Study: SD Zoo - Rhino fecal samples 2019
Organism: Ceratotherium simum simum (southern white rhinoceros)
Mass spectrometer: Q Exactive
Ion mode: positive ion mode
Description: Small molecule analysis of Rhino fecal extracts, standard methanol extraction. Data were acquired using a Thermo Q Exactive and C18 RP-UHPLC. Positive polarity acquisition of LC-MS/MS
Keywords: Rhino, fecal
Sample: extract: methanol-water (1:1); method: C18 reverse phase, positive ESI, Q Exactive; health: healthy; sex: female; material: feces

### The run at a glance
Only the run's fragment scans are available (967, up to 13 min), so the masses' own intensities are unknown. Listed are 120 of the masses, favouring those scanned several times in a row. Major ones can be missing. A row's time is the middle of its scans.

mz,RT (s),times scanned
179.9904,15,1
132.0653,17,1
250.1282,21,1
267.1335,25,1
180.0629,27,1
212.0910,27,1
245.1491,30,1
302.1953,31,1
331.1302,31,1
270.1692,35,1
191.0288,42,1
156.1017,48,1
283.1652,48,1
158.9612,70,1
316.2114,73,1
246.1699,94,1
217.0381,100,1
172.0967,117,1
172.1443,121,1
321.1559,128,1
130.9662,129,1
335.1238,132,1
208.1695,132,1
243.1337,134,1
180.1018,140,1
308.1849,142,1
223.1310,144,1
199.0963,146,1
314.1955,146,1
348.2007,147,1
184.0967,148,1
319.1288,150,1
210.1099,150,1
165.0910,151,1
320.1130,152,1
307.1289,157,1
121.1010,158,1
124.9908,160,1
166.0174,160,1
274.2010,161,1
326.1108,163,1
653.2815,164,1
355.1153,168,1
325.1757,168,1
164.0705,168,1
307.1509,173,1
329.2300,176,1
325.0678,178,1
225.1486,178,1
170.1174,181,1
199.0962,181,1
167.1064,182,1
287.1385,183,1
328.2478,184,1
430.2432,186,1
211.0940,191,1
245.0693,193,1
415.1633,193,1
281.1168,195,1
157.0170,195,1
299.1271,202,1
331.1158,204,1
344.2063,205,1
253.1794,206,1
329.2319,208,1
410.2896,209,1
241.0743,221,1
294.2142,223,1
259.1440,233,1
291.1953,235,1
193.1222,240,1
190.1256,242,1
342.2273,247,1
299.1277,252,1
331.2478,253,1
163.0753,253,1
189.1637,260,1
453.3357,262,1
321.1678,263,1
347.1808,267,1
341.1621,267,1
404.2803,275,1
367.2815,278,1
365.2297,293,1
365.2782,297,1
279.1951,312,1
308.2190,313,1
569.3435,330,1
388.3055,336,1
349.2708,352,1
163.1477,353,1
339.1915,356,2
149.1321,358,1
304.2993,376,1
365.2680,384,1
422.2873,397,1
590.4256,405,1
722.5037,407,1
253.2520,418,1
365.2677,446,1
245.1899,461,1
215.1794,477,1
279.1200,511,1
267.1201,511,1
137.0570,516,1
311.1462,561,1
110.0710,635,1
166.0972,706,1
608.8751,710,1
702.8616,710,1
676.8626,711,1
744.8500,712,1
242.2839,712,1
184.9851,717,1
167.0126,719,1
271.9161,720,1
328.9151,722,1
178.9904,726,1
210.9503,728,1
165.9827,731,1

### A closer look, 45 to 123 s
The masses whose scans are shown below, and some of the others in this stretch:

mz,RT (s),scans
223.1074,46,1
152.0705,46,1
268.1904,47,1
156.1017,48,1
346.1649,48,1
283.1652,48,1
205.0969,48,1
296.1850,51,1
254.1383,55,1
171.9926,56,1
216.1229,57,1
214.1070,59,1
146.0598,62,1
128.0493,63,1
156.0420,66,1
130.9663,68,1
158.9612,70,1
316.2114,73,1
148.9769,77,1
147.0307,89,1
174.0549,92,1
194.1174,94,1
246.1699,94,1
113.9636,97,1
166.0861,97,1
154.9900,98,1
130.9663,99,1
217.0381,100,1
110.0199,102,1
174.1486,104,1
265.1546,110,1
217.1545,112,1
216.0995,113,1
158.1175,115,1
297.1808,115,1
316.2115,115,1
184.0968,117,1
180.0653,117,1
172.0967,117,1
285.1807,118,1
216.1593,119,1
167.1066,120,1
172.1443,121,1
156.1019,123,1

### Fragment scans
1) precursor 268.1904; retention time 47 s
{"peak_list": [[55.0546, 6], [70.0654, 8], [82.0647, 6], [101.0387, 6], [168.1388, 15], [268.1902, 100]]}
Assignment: C15H26NO3+; most likely C15H25NO3 as [M+H]+. No structure assigned. Confidence 0.93.
Annotated peaks: 55.0546: C4H7+ | 70.0654: C4H8N+ (C11H18O3 lost) | 82.0647: C5H8N+ (C10H18O3 lost) | 101.0387: C8H5+ | 168.1388: C10H18NO+ (C5H8O2 lost) | 268.1902: C15H26NO3+ precursor

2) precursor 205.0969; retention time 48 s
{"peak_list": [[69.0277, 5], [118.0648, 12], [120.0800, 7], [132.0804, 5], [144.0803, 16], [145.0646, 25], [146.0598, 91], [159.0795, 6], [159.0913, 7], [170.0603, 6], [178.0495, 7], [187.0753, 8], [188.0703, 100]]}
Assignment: [M+H]+ of Tryptophan (C11H12N2O2); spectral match. NC(Cc1c[nH]c2ccccc12)C(=O)O The isomer O=C(O)CNCc1c[nH]c2ccccc12 fits about as well.
Annotated peaks: 118.0648: C8H8N+ (C3H5NO2 lost) | 132.0804: C9H10N+ (C2H3NO2 lost) | 144.0803: C10H10N+ (CH3NO2 lost) | 146.0598: C9H8NO+ (C2H5NO lost) | 159.0913: C10H11N2+ (CH2O2 lost) | 170.0603: C11H8NO+ (H2O + NH3 lost) | 188.0703: C11H10NO2+ (NH3 lost)

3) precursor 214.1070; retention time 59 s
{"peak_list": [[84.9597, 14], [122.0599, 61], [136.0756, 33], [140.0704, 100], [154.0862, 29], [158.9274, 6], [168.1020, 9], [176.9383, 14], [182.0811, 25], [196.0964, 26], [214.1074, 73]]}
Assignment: C10H16NO4+; most likely C10H15NO4 as [M+H]+. No structure assigned. Confidence 0.81.
Annotated peaks: 122.0599: C7H8NO+ (C3H8O3 lost) | 136.0756: C8H10NO+ (C2H6O3 lost) | 140.0704: C7H10NO2+ (C3H6O2 lost) | 154.0862: C8H12NO2+ (C2H4O2 lost) | 168.1020: C9H14NO2+ (CH2O2 lost) | 182.0811: C9H12NO3+ (CH4O lost) | 196.0964: C10H14NO3+ (H2O lost) | 214.1074: C10H16NO4+ precursor

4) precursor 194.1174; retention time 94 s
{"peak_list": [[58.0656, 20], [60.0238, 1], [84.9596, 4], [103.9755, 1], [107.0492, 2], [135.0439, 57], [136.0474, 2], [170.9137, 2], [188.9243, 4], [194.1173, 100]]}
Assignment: Tentatively (4-carboxyphenyl)methyl-trimethylazanium, C[N+](C)(C)Cc1ccc(C(=O)O)cc1 (C11H16NO2, [M]+). Confidence 0.57.
Ranked candidates for C11H16NO2 [M]+: (4-carboxyphenyl)methyl-trimethylazanium, C[N+](C)(C)Cc1ccc(C(=O)O)cc1, p=57% | (3-carboxyphenyl)methyl-trimethylazanium, C[N+](C)(C)Cc1cccc(C(=O)O)c1, p=6% | not listed, p=37%
Annotated peaks: 58.0656: C3H8N+ (C8H8O2 lost) | 107.0492: C7H7O+ (C4H9NO lost) | 135.0439: C8H7O2+ (C3H9N lost) | 194.1173: C11H16NO2+ precursor

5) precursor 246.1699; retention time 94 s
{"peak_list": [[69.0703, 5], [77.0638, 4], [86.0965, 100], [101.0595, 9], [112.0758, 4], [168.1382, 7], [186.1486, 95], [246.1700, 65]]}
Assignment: Composition C12H24NO4+; not identified further. Confidence 1.00.
Annotated peaks: 69.0703: C5H9+ (C7H15NO4 lost) | 86.0965: C5H12N+ (C7H12O4 lost) | 101.0595: C5H9O2+ (C7H15NO2 lost) | 168.1382: C10H18NO+ (C2H6O3 lost) | 186.1486: C10H20NO2+ (C2H4O2 lost) | 246.1700: C12H24NO4+ precursor

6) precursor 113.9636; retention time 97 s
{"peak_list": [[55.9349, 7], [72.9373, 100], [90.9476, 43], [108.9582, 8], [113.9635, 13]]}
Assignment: Probably not a sample metabolite as such: iron adduct ion, FeC2H4NO+. Confidence 0.97.

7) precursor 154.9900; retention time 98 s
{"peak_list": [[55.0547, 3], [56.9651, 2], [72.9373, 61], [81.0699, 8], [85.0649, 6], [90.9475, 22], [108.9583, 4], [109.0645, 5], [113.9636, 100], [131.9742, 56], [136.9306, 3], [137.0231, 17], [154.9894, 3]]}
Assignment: Likely inorganic or metal-containing ion. Confidence 0.80.

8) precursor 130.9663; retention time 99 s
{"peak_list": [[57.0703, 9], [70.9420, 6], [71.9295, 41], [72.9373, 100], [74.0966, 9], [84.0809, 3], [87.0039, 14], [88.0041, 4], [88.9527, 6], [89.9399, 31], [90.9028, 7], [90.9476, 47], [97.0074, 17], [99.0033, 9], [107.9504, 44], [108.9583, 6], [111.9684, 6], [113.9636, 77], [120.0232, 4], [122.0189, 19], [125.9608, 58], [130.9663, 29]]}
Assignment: Probably not a sample metabolite as such: iron adduct ion, FeC2H5NO2+. Confidence 0.97.

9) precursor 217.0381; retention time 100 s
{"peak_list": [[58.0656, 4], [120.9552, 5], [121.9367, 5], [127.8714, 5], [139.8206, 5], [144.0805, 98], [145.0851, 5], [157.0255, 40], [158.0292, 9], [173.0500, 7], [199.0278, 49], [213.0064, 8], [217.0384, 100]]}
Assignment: Neutral losses: H2O to 199.0278. No confident formula. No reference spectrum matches.

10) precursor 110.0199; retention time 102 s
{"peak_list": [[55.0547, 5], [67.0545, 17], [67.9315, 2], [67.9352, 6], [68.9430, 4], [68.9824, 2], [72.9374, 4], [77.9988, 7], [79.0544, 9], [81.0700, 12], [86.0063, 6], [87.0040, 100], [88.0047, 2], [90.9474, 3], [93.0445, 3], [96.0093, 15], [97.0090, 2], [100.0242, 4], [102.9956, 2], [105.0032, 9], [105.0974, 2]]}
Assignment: Likely inorganic or metal-containing ion. This scan alone may not settle the call. Confidence 0.89.

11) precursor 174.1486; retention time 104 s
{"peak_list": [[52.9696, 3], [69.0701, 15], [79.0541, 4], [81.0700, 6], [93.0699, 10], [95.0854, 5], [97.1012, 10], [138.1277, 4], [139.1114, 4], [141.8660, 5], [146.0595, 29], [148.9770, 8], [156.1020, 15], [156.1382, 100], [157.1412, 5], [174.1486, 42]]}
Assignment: Tentatively 9-aminononanoic acid, NCCCCCCCCC(=O)O (C9H19NO2, [M+H]+). Confidence 0.65.
Ranked candidates for C9H19NO2 [M+H]+: 9-aminononanoic acid, NCCCCCCCCC(=O)O, p=65% | not listed, p=35%
Annotated peaks: 69.0701: C5H9+ (C4H11NO2 lost) | 79.0541: C6H7+ | 81.0700: C6H9+ | 93.0699: C7H9+ | 95.0854: C7H11+ | 97.1012: C7H13+ (C2H7NO2 lost) | 138.1277: C9H16N+ (2 H2O lost) | 139.1114: C9H15O+ (H2O + NH3 lost) | 156.1382: C9H18NO+ (H2O lost) | 174.1486: C9H20NO2+ precursor

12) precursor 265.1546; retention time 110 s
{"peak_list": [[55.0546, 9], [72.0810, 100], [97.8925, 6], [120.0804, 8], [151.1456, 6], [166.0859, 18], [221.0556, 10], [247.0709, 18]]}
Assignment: [M+H]+ of C14H20N2O3; a weak lead is Valylphenylalanine, CC(C)C(N)C(=O)NC(Cc1ccccc1)C(=O)O or something close to it. Confidence 0.52.
Annotated peaks: 55.0546: C4H7+ | 72.0810: C4H10N+ (C10H11NO3 lost) | 120.0804: C8H10N+ (C6H11NO3 lost) | 166.0859: C9H12NO2+ (C5H9NO lost)

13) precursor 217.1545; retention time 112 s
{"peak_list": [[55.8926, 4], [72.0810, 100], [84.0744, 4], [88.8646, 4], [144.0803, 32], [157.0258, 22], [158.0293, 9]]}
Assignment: Ion formula probably C10H21N2O3+. This spectrum alone may not be enough to confirm it. Confidence 0.69.
Annotated peaks: 72.0810: C4H10N+ (C6H11NO3 lost)

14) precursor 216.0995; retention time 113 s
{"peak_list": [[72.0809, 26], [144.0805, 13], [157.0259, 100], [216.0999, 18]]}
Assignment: C11H15NNaO2+; most likely C11H15NO2 as [M+Na]+. No structure assigned. Confidence 0.74.
Annotated peaks: 72.0809: C4H10N+ (C7H5NaO2 lost) | 144.0805: C10H10N+ | 157.0259: C8H6NaO2+ (C3H9N lost) | 216.0999: C11H15NNaO2+ precursor

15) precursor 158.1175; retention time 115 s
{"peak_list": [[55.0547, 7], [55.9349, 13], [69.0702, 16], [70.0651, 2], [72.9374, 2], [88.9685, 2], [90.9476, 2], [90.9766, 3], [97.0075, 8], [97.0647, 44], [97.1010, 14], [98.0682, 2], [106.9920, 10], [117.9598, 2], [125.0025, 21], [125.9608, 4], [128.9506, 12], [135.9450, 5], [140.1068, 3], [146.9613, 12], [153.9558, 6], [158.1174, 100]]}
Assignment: Composition C8H16NO2+; not identified further. This scan alone may not settle the call.

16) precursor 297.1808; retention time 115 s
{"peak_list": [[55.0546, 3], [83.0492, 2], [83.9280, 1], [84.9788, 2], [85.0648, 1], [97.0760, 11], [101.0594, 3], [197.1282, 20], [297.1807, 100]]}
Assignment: Ion formula probably C15H25N2O4+. Confidence 0.81.
Annotated peaks: 55.0546: C4H7+ | 83.0492: C5H7O+ | 85.0648: C5H9O+ | 97.0760: C5H9N2+ | 101.0594: C5H9O2+ (C10H16N2O2 lost) | 197.1282: C10H17N2O2+ (C5H8O2 lost) | 297.1807: C15H25N2O4+ precursor

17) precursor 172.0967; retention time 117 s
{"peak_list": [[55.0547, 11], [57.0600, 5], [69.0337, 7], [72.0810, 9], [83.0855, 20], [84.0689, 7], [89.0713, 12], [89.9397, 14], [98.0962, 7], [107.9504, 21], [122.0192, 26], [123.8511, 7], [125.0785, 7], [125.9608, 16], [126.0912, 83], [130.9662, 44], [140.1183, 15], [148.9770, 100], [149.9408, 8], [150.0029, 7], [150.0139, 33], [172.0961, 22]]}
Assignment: Ion formula probably C8H14NO3+. This spectrum alone may not be enough to confirm it. Much of the strong signal is not assigned to this ion.

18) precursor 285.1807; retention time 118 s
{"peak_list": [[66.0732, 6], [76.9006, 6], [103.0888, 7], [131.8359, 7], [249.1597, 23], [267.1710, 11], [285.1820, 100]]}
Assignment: Ion formula probably C14H25N2O4+. Confidence 0.71.
Ranked candidates for C14H24N2O4 [M+H]+: OCCN(CCO)c1ccccc1N(CCO)CCO, p=22% | CC(C)(C)CCc1nc2n(c1CO)CC(O)C(O)C2O, p=11% | OCCN(CCO)c1cccc(N(CCO)CCO)c1, p=4% | not listed, p=63%
Annotated peaks: 249.1597: C14H21N2O2+ (2 H2O lost) | 267.1710: C14H23N2O3+ (H2O lost) | 285.1820: C14H25N2O4+ precursor

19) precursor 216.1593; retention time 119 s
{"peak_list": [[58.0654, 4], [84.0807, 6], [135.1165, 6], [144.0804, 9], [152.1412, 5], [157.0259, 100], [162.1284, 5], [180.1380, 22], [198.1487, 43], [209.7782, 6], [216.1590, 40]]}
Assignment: Ion formula probably C11H22NO3+.

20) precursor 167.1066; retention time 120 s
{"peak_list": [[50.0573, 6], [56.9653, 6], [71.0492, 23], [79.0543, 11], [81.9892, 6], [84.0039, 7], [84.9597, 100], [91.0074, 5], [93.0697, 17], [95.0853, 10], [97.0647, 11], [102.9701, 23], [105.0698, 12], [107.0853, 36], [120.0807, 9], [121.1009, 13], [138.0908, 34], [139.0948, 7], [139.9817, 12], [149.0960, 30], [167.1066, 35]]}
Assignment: Composition C10H15O2+; not identified further.

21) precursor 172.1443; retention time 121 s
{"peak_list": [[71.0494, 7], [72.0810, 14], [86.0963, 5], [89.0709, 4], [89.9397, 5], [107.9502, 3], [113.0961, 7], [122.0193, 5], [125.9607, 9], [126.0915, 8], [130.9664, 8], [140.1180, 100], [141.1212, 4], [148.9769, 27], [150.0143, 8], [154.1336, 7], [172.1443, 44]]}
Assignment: Ion formula probably C8H18N3O+. Confidence 0.78.
Annotated peaks: 71.0494: C4H7O+ (C4H11N3 lost) | 72.0810: C4H10N+ (C4H8N2O lost) | 86.0963: C5H12N+ (C3H6N2O lost) | 113.0961: C7H13O+ (CH5N3 lost) | 126.0915: C7H12NO+ (CH6N2 lost) | 140.1180: C7H14N3+ (CH4O lost) | 154.1336: C8H16N3+ (H2O lost) | 172.1443: C8H18N3O+ precursor

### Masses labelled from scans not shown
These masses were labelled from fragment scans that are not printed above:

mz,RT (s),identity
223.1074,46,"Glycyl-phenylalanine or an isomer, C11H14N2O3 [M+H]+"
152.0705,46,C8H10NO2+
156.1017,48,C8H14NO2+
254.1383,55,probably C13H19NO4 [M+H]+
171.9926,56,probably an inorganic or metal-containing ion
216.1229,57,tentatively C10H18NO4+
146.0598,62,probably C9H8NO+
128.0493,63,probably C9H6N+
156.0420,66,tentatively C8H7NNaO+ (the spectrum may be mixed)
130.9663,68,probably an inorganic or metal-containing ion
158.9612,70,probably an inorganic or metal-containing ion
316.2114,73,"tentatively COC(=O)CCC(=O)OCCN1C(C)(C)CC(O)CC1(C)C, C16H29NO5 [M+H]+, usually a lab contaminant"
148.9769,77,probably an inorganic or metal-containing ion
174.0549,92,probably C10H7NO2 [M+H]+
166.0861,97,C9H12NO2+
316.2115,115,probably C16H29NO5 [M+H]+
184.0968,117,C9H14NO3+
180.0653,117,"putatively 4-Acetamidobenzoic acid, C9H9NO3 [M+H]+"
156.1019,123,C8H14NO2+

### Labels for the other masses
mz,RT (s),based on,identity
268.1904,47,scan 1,probably C15H25NO3 [M+H]+
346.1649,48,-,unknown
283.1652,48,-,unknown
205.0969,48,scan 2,"putatively Tryptophan or an isomer, C11H12N2O2 [M+H]+"
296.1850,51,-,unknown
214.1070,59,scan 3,probably C10H15NO4 [M+H]+
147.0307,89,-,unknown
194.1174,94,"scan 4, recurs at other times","tentatively (4-carboxyphenyl)methyl-trimethylazanium, C11H16NO2 [M]+, usually a lab contaminant (perhaps background, or a peak's tail)"
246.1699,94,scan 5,C12H24NO4+
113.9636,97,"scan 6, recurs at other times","probably an iron adduct ion (perhaps background, or a peak's tail)"
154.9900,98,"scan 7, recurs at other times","probably an inorganic or metal-containing ion (perhaps background, or a peak's tail)"
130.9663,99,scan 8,probably an iron adduct ion
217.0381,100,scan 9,unknown
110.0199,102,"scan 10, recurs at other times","probably an inorganic or metal-containing ion (perhaps background, or a peak's tail)"
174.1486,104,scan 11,"tentatively 9-aminononanoic acid, C9H19NO2 [M+H]+"
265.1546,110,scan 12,"tentatively Valylphenylalanine or an isomer, C14H20N2O3 [M+H]+"
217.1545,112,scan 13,tentatively C10H21N2O3+
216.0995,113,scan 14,probably C11H15NO2 [M+Na]+
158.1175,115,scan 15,probably C8H16NO2+
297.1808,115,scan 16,tentatively C15H25N2O4+
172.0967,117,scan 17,tentatively C8H14NO3+ (the spectrum may be mixed)
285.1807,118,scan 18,tentatively C14H25N2O4+
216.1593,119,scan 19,tentatively C11H22NO3+
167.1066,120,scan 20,probably C10H15O2+
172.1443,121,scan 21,tentatively C8H18N3O+